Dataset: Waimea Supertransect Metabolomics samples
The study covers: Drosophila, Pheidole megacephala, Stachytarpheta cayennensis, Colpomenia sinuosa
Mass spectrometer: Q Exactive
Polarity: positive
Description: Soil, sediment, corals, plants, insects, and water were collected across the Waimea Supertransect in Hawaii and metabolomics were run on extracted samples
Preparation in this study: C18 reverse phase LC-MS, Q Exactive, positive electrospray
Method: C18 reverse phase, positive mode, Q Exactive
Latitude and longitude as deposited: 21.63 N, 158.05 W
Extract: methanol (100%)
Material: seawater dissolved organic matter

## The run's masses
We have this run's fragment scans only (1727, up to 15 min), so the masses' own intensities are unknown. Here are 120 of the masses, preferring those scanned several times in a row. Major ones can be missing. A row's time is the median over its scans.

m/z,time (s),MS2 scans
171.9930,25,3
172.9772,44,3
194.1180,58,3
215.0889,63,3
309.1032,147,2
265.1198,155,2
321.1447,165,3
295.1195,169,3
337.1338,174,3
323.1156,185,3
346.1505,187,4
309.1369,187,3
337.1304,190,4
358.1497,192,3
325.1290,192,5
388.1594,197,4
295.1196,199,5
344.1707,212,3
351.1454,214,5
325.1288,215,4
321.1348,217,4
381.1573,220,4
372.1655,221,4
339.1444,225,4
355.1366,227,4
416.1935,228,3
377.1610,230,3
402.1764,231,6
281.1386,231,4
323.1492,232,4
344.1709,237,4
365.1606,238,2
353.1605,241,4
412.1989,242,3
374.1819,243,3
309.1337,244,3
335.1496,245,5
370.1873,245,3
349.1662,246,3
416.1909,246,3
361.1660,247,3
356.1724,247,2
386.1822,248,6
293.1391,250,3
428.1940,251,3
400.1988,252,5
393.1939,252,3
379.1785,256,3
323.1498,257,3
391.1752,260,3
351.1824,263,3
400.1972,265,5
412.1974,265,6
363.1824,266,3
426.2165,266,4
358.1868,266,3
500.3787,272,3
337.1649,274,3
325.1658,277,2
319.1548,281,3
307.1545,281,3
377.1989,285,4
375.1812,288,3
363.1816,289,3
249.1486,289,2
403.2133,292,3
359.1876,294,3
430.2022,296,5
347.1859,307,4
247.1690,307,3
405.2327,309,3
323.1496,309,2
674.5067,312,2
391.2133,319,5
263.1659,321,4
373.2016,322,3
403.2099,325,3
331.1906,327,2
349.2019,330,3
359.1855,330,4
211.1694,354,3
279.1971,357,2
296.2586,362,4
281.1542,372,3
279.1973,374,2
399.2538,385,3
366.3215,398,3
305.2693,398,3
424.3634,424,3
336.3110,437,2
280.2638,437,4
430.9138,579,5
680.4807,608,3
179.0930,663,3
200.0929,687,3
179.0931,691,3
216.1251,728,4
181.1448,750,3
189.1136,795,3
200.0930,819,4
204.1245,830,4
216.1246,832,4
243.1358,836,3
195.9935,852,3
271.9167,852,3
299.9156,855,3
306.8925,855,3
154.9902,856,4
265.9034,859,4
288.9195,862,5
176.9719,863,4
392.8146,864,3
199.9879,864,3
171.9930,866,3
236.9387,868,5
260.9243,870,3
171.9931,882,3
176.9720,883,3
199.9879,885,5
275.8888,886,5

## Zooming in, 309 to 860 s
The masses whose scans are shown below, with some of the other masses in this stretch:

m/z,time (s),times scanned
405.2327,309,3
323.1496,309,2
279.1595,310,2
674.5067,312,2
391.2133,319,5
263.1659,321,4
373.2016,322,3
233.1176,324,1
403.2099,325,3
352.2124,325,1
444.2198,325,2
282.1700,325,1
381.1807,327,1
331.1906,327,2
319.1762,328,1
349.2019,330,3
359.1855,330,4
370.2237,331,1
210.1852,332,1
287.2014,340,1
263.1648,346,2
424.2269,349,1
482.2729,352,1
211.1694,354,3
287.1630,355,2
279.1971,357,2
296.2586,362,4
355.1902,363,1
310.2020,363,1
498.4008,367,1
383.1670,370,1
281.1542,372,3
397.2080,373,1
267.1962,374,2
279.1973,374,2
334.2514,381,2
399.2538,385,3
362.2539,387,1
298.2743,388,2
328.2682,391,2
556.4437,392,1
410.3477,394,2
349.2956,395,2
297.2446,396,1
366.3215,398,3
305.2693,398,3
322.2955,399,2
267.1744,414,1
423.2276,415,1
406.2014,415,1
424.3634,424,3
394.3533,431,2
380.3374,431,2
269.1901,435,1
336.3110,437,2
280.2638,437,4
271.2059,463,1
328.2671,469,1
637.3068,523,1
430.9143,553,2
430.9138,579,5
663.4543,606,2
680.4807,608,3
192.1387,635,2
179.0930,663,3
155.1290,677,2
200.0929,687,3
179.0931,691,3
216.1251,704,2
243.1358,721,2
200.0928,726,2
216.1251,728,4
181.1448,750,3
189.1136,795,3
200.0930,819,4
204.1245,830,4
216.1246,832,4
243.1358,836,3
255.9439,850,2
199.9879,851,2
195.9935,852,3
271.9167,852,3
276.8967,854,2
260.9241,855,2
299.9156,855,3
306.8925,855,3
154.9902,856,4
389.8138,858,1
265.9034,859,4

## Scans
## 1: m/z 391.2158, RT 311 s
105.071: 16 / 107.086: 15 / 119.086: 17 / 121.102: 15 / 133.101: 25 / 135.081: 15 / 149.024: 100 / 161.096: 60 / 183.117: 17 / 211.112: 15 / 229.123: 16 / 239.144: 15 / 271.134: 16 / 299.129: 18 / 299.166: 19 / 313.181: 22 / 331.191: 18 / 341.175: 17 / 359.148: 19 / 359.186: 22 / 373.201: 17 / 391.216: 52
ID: Fragments with one fitting formula: 135.081 C9H11O+, 133.101 C10H13+, 121.102 C9H13+, 119.086 C9H11+, 107.086 C8H11+, 105.071 C8H9+.

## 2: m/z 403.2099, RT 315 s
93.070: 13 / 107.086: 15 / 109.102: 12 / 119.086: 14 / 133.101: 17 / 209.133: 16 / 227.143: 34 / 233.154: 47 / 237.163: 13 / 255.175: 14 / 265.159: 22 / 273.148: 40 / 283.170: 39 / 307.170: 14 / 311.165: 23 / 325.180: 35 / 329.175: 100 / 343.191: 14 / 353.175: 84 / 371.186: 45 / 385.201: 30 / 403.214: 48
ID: Tentative composition C23H31O6+. This scan alone may not settle the call.
Assigned peaks: m/z 93.070 C7H9+; m/z 107.086 C8H11+; m/z 109.102 C8H13+; m/z 119.086 C9H11+; m/z 133.101 C10H13+; m/z 209.133 C16H17+; m/z 227.143 C16H19O+; m/z 233.154 C15H21O2+; m/z 255.175 C18H23O+; m/z 265.159 C19H21O+; m/z 273.148 C17H21O3+; m/z 283.170 C19H23O2+; m/z 307.170 C21H23O2+; m/z 311.165 C20H23O3+ (loss of C3H8O3); m/z 325.180 C21H25O3+ (loss of C2H6O3); m/z 329.175 C20H25O4+ (loss of C3H6O2); m/z 343.191 C21H27O4+ (loss of C2H4O2); m/z 353.175 C22H25O4+; m/z 371.186 C22H27O5+ (loss of CH4O); m/z 385.201 C23H29O5+ (loss of H2O); m/z 403.214 C23H31O6+ precursor

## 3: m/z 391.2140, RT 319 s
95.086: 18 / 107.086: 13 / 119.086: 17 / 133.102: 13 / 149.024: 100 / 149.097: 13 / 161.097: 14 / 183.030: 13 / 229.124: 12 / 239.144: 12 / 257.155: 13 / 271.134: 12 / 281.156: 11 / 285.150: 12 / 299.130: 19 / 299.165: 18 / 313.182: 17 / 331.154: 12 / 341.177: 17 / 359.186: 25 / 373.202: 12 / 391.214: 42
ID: Ion C22H31O6+, likely [M+H]+ of C22H30O6; structure open.
Assigned peaks: m/z 95.086 C7H11+; m/z 107.086 C8H11+; m/z 119.086 C9H11+; m/z 133.102 C10H13+; m/z 149.024 C8H5O3+; m/z 149.097 C10H13O+; m/z 161.097 C11H13O+; m/z 183.030 C8H7O5+; m/z 229.124 C15H17O2+; m/z 239.144 C17H19O+; m/z 257.155 C17H21O2+; m/z 271.134 C17H19O3+; m/z 281.156 C19H21O2+; m/z 285.150 C18H21O3+; m/z 299.165 C19H23O3+ (loss of C3H8O3); m/z 313.182 C20H25O3+ (loss of C2H6O3); m/z 331.154 C19H23O5+ (loss of C3H8O); m/z 341.177 C21H25O4+; m/z 359.186 C21H27O5+ (loss of CH4O); m/z 373.202 C22H29O5+ (loss of H2O); m/z 391.214 C22H31O6+ precursor

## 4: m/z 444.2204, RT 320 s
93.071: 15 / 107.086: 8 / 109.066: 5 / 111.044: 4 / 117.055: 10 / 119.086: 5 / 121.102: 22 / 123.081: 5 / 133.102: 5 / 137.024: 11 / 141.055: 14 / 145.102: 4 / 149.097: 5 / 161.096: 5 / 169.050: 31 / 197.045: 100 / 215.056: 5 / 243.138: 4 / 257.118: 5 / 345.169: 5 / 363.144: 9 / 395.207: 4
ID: Fragments with one fitting formula: 133.102 C10H13+, 121.102 C9H13+, 119.086 C9H11+, 117.055 C5H9O3+, 107.086 C8H11+, 93.071 C7H9+.

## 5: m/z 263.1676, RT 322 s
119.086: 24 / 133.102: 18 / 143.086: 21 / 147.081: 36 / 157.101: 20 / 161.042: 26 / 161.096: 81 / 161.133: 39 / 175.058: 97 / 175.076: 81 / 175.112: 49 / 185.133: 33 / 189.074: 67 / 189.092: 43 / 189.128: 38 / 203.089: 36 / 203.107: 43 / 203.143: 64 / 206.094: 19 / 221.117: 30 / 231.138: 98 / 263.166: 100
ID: No annotation.

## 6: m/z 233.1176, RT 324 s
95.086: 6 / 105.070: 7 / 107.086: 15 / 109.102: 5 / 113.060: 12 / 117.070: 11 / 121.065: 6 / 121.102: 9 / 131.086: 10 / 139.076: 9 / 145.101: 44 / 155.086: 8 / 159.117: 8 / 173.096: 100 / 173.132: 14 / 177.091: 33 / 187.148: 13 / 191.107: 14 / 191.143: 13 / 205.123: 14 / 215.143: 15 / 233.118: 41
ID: The ion is C14H17O3+.
Assigned peaks: m/z 95.086 C7H11+; m/z 105.070 C8H9+; m/z 107.086 C8H11+; m/z 109.102 C8H13+; m/z 113.060 C6H9O2+; m/z 117.070 C9H9+; m/z 121.065 C8H9O+; m/z 121.102 C9H13+; m/z 131.086 C10H11+; m/z 139.076 C8H11O2+ (loss of C6H6O); m/z 145.101 C11H13+ (loss of C3H4O3); m/z 155.086 C12H11+ (loss of C2H6O3); m/z 159.117 C12H15+ (loss of C2H2O3); m/z 173.096 C12H13O+ (loss of C2H4O2); m/z 177.091 C11H13O2+ (loss of C3H4O); m/z 191.107 C12H15O2+ (loss of C2H2O); m/z 205.123 C13H17O2+ (loss of CO); m/z 233.118 C14H17O3+ precursor

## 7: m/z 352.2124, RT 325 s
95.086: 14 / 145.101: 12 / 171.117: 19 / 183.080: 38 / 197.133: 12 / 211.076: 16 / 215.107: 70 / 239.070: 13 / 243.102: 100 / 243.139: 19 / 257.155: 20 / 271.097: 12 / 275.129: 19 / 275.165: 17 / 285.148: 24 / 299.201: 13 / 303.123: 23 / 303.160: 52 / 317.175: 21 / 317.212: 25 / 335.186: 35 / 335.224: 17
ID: The ion is C19H30NO5+.

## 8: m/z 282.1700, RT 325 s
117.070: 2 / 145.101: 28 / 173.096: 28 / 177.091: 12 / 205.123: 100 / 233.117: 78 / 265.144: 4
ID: The ion is C15H24NO4+.
Assigned peaks: m/z 145.101 C11H13+; m/z 173.096 C12H13O+; m/z 177.091 C11H13O2+; m/z 205.123 C13H17O2+ (loss of C2H7NO2); m/z 233.117 C14H17O3+; m/z 265.144 C15H21O4+ (loss of NH3)

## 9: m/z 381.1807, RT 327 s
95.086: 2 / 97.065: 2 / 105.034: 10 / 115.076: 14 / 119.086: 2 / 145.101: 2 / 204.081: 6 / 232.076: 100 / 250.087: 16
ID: Ion C22H25N2O4+, likely [M+NH4]+ of C22H21NO4; structure open. Class: Benzene and substituted derivatives.
Chance of each structure for C22H21NO4 [M+NH4]+: CCC(COC(=O)C(C#N)=C(c1ccccc1)c1ccccc1)CC(=O)O 35%; N#CC(C(=O)OCCCCCC(=O)O)=C(c1ccccc1)c1ccccc1 (in silico) 13%; other 52%
Assigned peaks: m/z 105.034 C7H5O+; m/z 115.076 C6H11O2+; m/z 204.081 C15H10N+; m/z 232.076 C16H10NO+; m/z 250.087 C16H12NO2+

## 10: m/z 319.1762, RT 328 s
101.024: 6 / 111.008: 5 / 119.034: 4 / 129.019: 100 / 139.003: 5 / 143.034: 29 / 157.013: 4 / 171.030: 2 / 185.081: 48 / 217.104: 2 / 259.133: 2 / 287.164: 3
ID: Ion C15H27O7+, likely [M+H]+ of C15H26O7; structure open. Class: Carboxylic acids and derivatives.
Chance of each structure for C15H26O7 [M+H]+: CCCCOC(=O)CC(O)(CC(=O)OCCCC)C(=O)OC (in silico) 12%; CCCCOC(=O)CC(O)(CC(=O)OC)C(=O)OCCCC (in silico) 7%; CCCCOC(CC(=O)OC)(CC(=O)OCCC)C(=O)OC 3%; other 78%
Assigned peaks: m/z 101.024 C4H5O3+; m/z 111.008 C5H3O3+; m/z 129.019 C5H5O4+; m/z 143.034 C6H7O4+; m/z 185.081 C9H13O4+

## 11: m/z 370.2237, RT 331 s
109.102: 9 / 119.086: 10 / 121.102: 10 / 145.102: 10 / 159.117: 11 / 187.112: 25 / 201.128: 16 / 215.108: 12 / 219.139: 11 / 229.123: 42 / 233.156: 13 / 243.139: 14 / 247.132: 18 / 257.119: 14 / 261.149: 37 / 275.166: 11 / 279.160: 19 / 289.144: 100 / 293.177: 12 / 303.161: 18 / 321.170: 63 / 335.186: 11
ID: Ion C19H32NO6+, likely [M+NH4]+ of C19H28O6; structure open.
Assigned peaks: m/z 109.102 C8H13+; m/z 119.086 C9H11+; m/z 121.102 C9H13+; m/z 145.102 C11H13+; m/z 159.117 C12H15+; m/z 187.112 C13H15O+; m/z 201.128 C14H17O+; m/z 219.139 C14H19O2+; m/z 233.156 C15H21O2+; m/z 243.139 C16H19O2+; m/z 257.119 C16H17O3+; m/z 261.149 C16H21O3+; m/z 275.166 C17H23O3+; m/z 279.160 C16H23O4+ (loss of C3H9NO2); m/z 289.144 C17H21O4+; m/z 293.177 C17H25O4+ (loss of C2H7NO2); m/z 303.161 C18H23O4+; m/z 321.170 C18H25O5+; m/z 335.186 C19H27O5+ (loss of H2O + NH3)

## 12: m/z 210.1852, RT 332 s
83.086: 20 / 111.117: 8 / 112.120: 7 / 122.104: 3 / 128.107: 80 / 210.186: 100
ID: The ion is C13H24NO+.
Chance of each structure for C13H23NO [M+H]+: N,N-dicyclohexylformamide, O=CN(C1CCCCC1)C1CCCCC1 22%; N-cyclohexylcyclohexanecarboxamide, O=C(NC1CCCCC1)C1CCCCC1 5%; other 73%
Assigned peaks: m/z 83.086 C6H11+; m/z 111.117 C8H15+ (loss of C5H9NO); m/z 128.107 C7H14NO+ (loss of C6H10); m/z 210.186 C13H24NO+ precursor

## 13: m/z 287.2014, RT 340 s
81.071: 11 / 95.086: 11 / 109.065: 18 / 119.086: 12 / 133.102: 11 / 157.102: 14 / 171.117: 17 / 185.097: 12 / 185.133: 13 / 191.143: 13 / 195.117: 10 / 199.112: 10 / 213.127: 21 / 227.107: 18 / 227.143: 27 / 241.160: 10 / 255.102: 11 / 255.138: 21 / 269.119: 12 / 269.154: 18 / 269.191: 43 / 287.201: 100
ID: The ion is C19H27O2+.
Assigned peaks: m/z 81.071 C6H9+; m/z 95.086 C7H11+; m/z 109.065 C7H9O+; m/z 119.086 C9H11+; m/z 133.102 C10H13+; m/z 157.102 C12H13+; m/z 171.117 C13H15+; m/z 185.097 C13H13O+; m/z 185.133 C14H17+; m/z 191.143 C13H19O+ (loss of C6H8O); m/z 199.112 C14H15O+ (loss of C5H12O); m/z 213.127 C15H17O+ (loss of C4H10O); m/z 227.143 C16H19O+ (loss of C3H8O); m/z 241.160 C17H21O+ (loss of C2H6O); m/z 269.191 C19H25O+ (loss of H2O); m/z 287.201 C19H27O2+ precursor

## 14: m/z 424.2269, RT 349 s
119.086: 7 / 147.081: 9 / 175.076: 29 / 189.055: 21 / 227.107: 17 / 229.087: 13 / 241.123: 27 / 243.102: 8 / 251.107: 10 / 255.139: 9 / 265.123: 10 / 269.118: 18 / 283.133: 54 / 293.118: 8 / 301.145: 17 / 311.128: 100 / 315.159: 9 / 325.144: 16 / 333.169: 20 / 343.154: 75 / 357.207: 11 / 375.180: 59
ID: Fragments with one fitting formula: 119.086 C9H11+.

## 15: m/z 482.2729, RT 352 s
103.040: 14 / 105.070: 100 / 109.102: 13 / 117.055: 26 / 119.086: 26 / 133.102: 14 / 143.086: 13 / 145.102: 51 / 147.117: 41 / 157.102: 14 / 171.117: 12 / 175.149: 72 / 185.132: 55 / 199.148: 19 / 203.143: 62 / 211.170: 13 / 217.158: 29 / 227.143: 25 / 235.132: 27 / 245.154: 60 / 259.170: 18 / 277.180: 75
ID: Fragments with one fitting formula: 171.117 C13H15+, 157.102 C12H13+, 147.117 C11H15+, 145.102 C11H13+, 143.086 C11H11+, 133.102 C10H13+, 119.086 C9H11+, 117.055 C5H9O3+, 109.102 C8H13+, 105.070 C8H9+, 103.040 C4H7O3+.

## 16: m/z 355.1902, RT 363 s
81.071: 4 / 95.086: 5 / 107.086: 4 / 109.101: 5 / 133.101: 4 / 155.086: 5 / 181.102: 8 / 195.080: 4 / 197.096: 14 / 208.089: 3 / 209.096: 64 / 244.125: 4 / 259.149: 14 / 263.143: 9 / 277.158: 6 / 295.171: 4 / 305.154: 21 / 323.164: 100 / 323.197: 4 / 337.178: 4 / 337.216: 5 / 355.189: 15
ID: Tentative composition C22H27O4+.
Assigned peaks: m/z 81.071 C6H9+; m/z 95.086 C7H11+; m/z 107.086 C8H11+; m/z 109.101 C8H13+; m/z 133.101 C10H13+; m/z 155.086 C12H11+; m/z 181.102 C14H13+; m/z 197.096 C14H13O+; m/z 209.096 C15H13O+; m/z 259.149 C20H19+; m/z 263.143 C19H19O+ (loss of C3H8O3); m/z 277.158 C20H21O+ (loss of C2H6O3); m/z 305.154 C21H21O2+; m/z 323.164 C21H23O3+ (loss of CH4O); m/z 355.189 C22H27O4+ precursor

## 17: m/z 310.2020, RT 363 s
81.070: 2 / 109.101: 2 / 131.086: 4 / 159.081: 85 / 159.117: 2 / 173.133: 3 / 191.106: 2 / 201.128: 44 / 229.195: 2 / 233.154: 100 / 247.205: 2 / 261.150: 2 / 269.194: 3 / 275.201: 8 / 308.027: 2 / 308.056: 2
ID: The ion is C17H28NO4+.
Assigned peaks: m/z 159.081 C11H11O+; m/z 201.128 C14H17O+; m/z 233.154 C15H21O2+ (loss of C2H7NO2)

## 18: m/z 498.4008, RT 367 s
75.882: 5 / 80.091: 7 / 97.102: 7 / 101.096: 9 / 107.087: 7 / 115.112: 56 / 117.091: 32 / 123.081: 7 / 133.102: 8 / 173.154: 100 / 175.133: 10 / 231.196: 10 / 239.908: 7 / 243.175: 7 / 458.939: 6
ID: Ion C25H56NO8+, likely [M+NH4]+ of C25H52O8; structure open. Class: Organooxygen compounds.
Assigned peaks: m/z 97.102 C7H13+; m/z 101.096 C6H13O+; m/z 107.087 C8H11+; m/z 115.112 C7H15O+; m/z 117.091 C6H13O2+; m/z 123.081 C8H11O+; m/z 133.102 C10H13+; m/z 173.154 C10H21O2+; m/z 175.133 C9H19O3+; m/z 231.196 C13H27O3+; m/z 243.175 C17H23O+

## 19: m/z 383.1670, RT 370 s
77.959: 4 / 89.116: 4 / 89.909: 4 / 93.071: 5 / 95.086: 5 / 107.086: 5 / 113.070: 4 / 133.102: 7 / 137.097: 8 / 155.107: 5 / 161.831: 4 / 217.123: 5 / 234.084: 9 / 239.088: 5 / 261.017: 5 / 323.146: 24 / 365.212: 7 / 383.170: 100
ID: Tentative composition C17H28NaO8+. This scan alone may not settle the call.

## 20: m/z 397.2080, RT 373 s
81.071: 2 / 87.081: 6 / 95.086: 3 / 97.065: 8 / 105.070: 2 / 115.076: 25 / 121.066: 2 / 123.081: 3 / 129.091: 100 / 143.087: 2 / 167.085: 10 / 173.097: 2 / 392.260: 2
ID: Candidate ion formulas, none certain: C17H33O10+, score 0.72; C18H29N4O6+, score 0.14. The first would be C17H32O10 as [M+H]+. Under C17H33O10+: assigned product ions: 167.085 C13H11+, 129.091 C7H13O2+, 115.076 C6H11O2+, 97.065 C6H9O+, 87.081 C5H11O+.

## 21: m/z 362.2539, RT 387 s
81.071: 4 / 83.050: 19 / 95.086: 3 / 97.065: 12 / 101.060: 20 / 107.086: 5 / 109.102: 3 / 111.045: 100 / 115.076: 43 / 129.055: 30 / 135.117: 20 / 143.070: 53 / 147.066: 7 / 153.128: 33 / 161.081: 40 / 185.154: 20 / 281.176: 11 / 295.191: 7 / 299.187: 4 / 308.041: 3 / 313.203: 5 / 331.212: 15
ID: Ion C18H36NO6+, likely [M+NH4]+ of C18H32O6; structure open. Class: Fatty Acyls.
Assigned peaks: m/z 81.071 C6H9+; m/z 83.050 C5H7O+; m/z 97.065 C6H9O+; m/z 101.060 C5H9O2+; m/z 107.086 C8H11+; m/z 111.045 C6H7O2+; m/z 115.076 C6H11O2+; m/z 129.055 C6H9O3+; m/z 135.117 C10H15+; m/z 143.070 C7H11O3+; m/z 147.066 C6H11O4+; m/z 153.128 C10H17O+; m/z 161.081 C7H13O4+; m/z 185.154 C11H21O2+; m/z 281.176 C16H25O4+; m/z 295.191 C17H27O4+; m/z 299.187 C16H27O5+; m/z 313.203 C17H29O5+; m/z 331.212 C17H31O6+ (loss of CH5N)

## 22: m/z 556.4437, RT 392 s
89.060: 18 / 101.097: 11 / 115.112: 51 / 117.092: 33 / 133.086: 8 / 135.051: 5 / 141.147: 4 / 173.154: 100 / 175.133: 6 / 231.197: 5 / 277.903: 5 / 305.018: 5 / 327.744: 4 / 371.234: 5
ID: Ion C28H62NO9+, likely [M+NH4]+ of C28H58O9; structure open. Class: Organooxygen compounds.
Chance of each structure for C28H58O9 [M+NH4]+: CCCCOCC(C)OCC(C)OCC(C)OCC(C)OCC(C)OCC(C)OCC(C)OCC(C)O 26%; CCCCOC(C)COC(C)COC(C)COC(C)COC(C)COC(C)COC(C)COC(C)CO 6%; other 68%
Assigned peaks: m/z 89.060 C4H9O2+; m/z 101.097 C6H13O+; m/z 115.112 C7H15O+; m/z 117.092 C6H13O2+; m/z 133.086 C6H13O3+; m/z 173.154 C10H21O2+; m/z 175.133 C9H19O3+; m/z 231.197 C13H27O3+

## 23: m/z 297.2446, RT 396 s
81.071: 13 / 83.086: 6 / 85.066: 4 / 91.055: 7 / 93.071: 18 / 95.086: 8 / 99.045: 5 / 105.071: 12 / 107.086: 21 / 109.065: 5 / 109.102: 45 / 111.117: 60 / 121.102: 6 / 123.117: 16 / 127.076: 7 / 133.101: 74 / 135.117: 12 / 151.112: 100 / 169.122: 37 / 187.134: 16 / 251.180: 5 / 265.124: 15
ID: Fragments with one fitting formula: 135.117 C10H15+, 123.117 C9H15+, 121.102 C9H13+, 111.117 C8H15+, 109.102 C8H13+, 107.086 C8H11+, 99.045 C5H7O2+, 95.086 C7H11+, 93.071 C7H9+, 91.055 C7H7+, 83.086 C6H11+, 81.071 C6H9+.

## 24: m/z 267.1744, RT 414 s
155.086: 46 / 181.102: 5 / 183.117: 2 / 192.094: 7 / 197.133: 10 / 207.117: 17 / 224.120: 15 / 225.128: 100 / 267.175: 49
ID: The ion is C19H23O+.
Assigned peaks: m/z 155.086 C12H11+; m/z 181.102 C14H13+ (loss of C5H10O); m/z 197.133 C15H17+ (loss of C4H6O); m/z 207.117 C16H15+ (loss of C3H8O); m/z 224.120 C16H16O+•; m/z 225.128 C16H17O+ (loss of C3H6); m/z 267.175 C19H23O+ precursor

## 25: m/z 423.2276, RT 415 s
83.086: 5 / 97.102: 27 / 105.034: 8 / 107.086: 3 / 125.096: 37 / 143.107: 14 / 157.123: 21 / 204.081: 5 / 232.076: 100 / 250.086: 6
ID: Ion C25H31N2O4+, likely [M+NH4]+ of C25H27NO4; structure open. Class: Benzene and substituted derivatives.
Assigned peaks: m/z 83.086 C6H11+; m/z 97.102 C7H13+; m/z 105.034 C7H5O+; m/z 125.096 C8H13O+; m/z 143.107 C8H15O2+; m/z 157.123 C9H17O2+; m/z 204.081 C15H10N+; m/z 232.076 C16H10NO+; m/z 250.086 C16H12NO2+

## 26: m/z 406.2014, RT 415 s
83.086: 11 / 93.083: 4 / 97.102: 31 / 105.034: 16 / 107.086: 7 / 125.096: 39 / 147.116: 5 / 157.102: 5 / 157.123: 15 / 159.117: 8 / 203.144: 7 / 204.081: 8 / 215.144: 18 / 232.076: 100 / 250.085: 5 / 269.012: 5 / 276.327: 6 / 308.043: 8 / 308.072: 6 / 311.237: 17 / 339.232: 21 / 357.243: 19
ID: Comes out with scan 25, and together they fit one molecule, C25H27NO4, as [M+NH4]+ there and [M+H]+ here. That would make the ion C25H28NO4+.
Assigned peaks: m/z 83.086 C6H11+; m/z 97.102 C7H13+; m/z 105.034 C7H5O+; m/z 107.086 C8H11+; m/z 125.096 C8H13O+; m/z 157.102 C12H13+; m/z 157.123 C9H17O2+; m/z 159.117 C12H15+; m/z 203.144 C14H19O+; m/z 204.081 C15H10N+; m/z 215.144 C15H19O+; m/z 232.076 C16H10NO+

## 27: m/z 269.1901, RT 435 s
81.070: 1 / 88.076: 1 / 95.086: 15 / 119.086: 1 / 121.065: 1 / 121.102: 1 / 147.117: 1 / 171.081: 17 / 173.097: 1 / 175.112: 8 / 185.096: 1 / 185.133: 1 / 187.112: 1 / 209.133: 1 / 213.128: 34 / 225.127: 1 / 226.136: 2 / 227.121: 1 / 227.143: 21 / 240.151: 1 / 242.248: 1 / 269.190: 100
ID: The ion is C19H25O+.
Assigned peaks: m/z 95.086 C7H11+; m/z 171.081 C12H11O+ (loss of C7H14); m/z 175.112 C12H15O+ (loss of C7H10); m/z 213.128 C15H17O+ (loss of C4H8); m/z 227.143 C16H19O+ (loss of C3H6); m/z 269.190 C19H25O+ precursor

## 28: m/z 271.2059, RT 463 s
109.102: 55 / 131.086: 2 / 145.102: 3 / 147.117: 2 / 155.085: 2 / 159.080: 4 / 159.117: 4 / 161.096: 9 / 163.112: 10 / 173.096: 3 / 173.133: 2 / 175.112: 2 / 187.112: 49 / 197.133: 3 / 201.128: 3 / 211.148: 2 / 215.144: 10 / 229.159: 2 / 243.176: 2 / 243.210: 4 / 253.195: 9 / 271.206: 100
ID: The ion is C19H27O+.
Assigned peaks: m/z 109.102 C8H13+; m/z 145.102 C11H13+; m/z 159.080 C11H11O+; m/z 159.117 C12H15+; m/z 161.096 C11H13O+; m/z 163.112 C11H15O+; m/z 173.096 C12H13O+ (loss of C7H14); m/z 175.112 C12H15O+ (loss of C7H12); m/z 187.112 C13H15O+ (loss of C6H12); m/z 197.133 C15H17+ (loss of C4H10O); m/z 201.128 C14H17O+ (loss of C5H10); m/z 211.148 C16H19+ (loss of C3H8O); m/z 215.144 C15H19O+ (loss of C4H8); m/z 229.159 C16H21O+ (loss of C3H6); m/z 253.195 C19H25+ (loss of H2O); m/z 271.206 C19H27O+ precursor

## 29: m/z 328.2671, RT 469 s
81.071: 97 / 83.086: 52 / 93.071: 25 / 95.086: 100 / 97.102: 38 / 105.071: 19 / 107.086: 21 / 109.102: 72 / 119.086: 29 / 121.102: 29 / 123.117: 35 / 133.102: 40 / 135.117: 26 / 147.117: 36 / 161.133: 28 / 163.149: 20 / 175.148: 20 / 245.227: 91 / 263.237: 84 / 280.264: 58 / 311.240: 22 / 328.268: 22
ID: Formula only (level 4): C19H37NOS, [M+H]+.
Assigned peaks: m/z 81.071 C6H9+; m/z 83.086 C6H11+; m/z 93.071 C7H9+; m/z 95.086 C7H11+; m/z 97.102 C7H13+; m/z 105.071 C8H9+; m/z 107.086 C8H11+; m/z 109.102 C8H13+; m/z 119.086 C9H11+; m/z 121.102 C9H13+; m/z 123.117 C9H15+; m/z 133.102 C10H13+; m/z 135.117 C10H15+; m/z 147.117 C11H15+; m/z 161.133 C12H17+; m/z 163.149 C12H19+; m/z 175.148 C13H19+; m/z 245.227 C18H29+; m/z 263.237 C18H31O+; m/z 280.264 C18H34NO+ (loss of CH4S); m/z 311.240 C19H35OS+ (loss of NH3); m/z 328.268 C19H38NOS+ precursor

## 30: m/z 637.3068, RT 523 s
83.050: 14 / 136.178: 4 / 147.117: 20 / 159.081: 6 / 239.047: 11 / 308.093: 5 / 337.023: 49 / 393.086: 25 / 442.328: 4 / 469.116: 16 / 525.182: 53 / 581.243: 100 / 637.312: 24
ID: [M+H]+ of C33H50O8P2; best candidate, uncertain: CC(C)(C)c1ccc(OP2(=O)OCC3(CO2)COP(=O)(Oc2ccc(C(C)(C)C)cc2C(C)(C)C)OC3)c(C(C)(C)C)c1. Class: Organic phosphoric acids and derivatives.
Chance of each structure for C33H50O8P2 [M+H]+: CC(C)(C)c1ccc(OP2(=O)OCC3(CO2)COP(=O)(Oc2ccc(C(C)(C)C)cc2C(C)(C)C)OC3)c(C(C)(C)C)c1 65%; other 35%
Assigned peaks: m/z 83.050 C5H7O+; m/z 147.117 C11H15+; m/z 159.081 C11H11O+; m/z 239.047 C11H12O4P+; m/z 393.086 C15H23O8P2+; m/z 525.182 C25H35O8P2+; m/z 581.243 C29H43O8P2+ (loss of C4H8); m/z 637.312 C33H51O8P2+ precursor

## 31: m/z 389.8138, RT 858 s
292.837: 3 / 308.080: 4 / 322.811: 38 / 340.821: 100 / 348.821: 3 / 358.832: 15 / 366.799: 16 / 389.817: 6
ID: Reads as inorganic or metal-containing ion.

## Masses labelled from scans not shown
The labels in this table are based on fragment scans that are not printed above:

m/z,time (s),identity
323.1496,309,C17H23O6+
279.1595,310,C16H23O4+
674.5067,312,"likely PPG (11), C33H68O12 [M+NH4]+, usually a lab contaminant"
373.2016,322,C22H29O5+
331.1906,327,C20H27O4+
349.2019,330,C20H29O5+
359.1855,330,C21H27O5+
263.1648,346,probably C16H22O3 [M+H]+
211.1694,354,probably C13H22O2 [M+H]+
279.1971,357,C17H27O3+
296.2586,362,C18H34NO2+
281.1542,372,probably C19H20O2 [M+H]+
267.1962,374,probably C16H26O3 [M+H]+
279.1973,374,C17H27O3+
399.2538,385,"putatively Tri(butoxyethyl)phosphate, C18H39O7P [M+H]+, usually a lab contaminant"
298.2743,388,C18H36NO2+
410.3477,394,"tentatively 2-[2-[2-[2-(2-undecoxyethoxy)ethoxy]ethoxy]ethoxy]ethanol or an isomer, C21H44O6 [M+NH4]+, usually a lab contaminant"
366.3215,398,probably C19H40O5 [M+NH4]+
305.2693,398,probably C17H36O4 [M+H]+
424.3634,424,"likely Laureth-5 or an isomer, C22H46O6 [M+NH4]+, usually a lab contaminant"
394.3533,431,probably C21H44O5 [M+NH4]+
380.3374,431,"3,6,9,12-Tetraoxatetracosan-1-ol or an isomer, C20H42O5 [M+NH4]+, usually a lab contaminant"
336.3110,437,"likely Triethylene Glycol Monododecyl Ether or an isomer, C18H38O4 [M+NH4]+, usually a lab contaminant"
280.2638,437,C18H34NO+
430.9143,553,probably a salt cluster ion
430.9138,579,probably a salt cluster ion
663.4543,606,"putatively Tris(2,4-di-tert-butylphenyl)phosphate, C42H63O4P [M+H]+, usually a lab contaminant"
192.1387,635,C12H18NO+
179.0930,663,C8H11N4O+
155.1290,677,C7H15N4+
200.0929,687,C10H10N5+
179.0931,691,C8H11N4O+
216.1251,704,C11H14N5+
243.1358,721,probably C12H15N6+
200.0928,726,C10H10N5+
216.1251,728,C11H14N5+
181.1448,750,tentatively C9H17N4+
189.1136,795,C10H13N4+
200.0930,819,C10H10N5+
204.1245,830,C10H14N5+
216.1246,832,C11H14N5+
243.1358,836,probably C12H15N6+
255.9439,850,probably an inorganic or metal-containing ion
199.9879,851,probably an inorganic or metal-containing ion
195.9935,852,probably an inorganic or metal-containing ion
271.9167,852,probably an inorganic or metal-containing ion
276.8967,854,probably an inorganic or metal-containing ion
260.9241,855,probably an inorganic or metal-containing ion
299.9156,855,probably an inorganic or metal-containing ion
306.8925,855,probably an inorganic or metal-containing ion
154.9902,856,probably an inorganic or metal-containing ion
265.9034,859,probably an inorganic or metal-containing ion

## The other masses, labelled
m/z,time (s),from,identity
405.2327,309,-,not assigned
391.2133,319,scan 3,probably C22H30O6 [M+H]+
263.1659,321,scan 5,not assigned
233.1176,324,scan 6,C14H17O3+
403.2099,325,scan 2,tentatively C23H31O6+
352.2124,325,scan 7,probably C19H30NO5+
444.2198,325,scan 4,not assigned
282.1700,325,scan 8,C15H24NO4+
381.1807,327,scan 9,probably C22H21NO4 [M+NH4]+
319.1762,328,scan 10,probably C15H26O7 [M+H]+
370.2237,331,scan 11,probably C19H28O6 [M+NH4]+
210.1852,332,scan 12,C13H24NO+
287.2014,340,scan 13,C19H27O2+
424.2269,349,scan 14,not assigned
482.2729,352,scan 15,not assigned
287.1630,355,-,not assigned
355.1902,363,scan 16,tentatively C22H27O4+
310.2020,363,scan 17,C17H28NO4+
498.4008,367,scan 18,probably C25H52O8 [M+NH4]+
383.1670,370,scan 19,tentatively C17H28NaO8+
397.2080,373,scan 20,not assigned
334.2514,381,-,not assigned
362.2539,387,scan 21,probably C18H32O6 [M+NH4]+
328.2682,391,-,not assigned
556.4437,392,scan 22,probably C28H58O9 [M+NH4]+
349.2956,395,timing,probably [M+H]+ of the molecule that gives 366.3215 (C19H40O5)
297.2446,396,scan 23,not assigned
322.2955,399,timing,probably [M+NH4]+ of the molecule that gives 305.2693 (C17H36O4)
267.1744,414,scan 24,C19H23O+
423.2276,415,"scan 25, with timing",probably [M+NH4]+ of the molecule that gives 406.2014 (C25H27NO4)
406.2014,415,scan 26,probably C25H27NO4 [M+H]+
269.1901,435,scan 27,C19H25O+
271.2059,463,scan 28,C19H27O+
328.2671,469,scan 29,probably C19H37NOS [M+H]+
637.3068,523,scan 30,"tentatively CC(C)(C)c1ccc(OP2(=O)OCC3(CO2)COP(=O)(Oc2ccc(C(C)(C)C)cc2C(C)(C)C)OC3)c(C(C)(C)C)c1, C33H50O8P2 [M+H]+, usually a lab contaminant"
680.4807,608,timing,"probably [M+NH4]+ of the molecule that gives 663.4543 (putatively Tris(2,4-di-tert-butylphenyl)phosphate), usually a lab contaminant"
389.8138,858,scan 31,probably an inorganic or metal-containing ion

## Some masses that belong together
- At 398 s, 2 masses probably come from one molecule, C19H40O5: 366.3215 [M+NH4]+ and 349.2956 [M+H]+.
- At 398 s, 2 masses probably come from one molecule, C17H36O4: 305.2693 [M+H]+ and 322.2955 [M+NH4]+.
- At 415 s, 2 masses probably come from one molecule, C25H27NO4: 406.2014 [M+H]+ and 423.2276 [M+NH4]+.
- At 606 s, 2 masses probably come from one molecule, putatively Tris(2,4-di-tert-butylphenyl)phosphate (C42H63O4P), usually a lab contaminant: 663.4543 [M+H]+ and 680.4807 [M+NH4]+.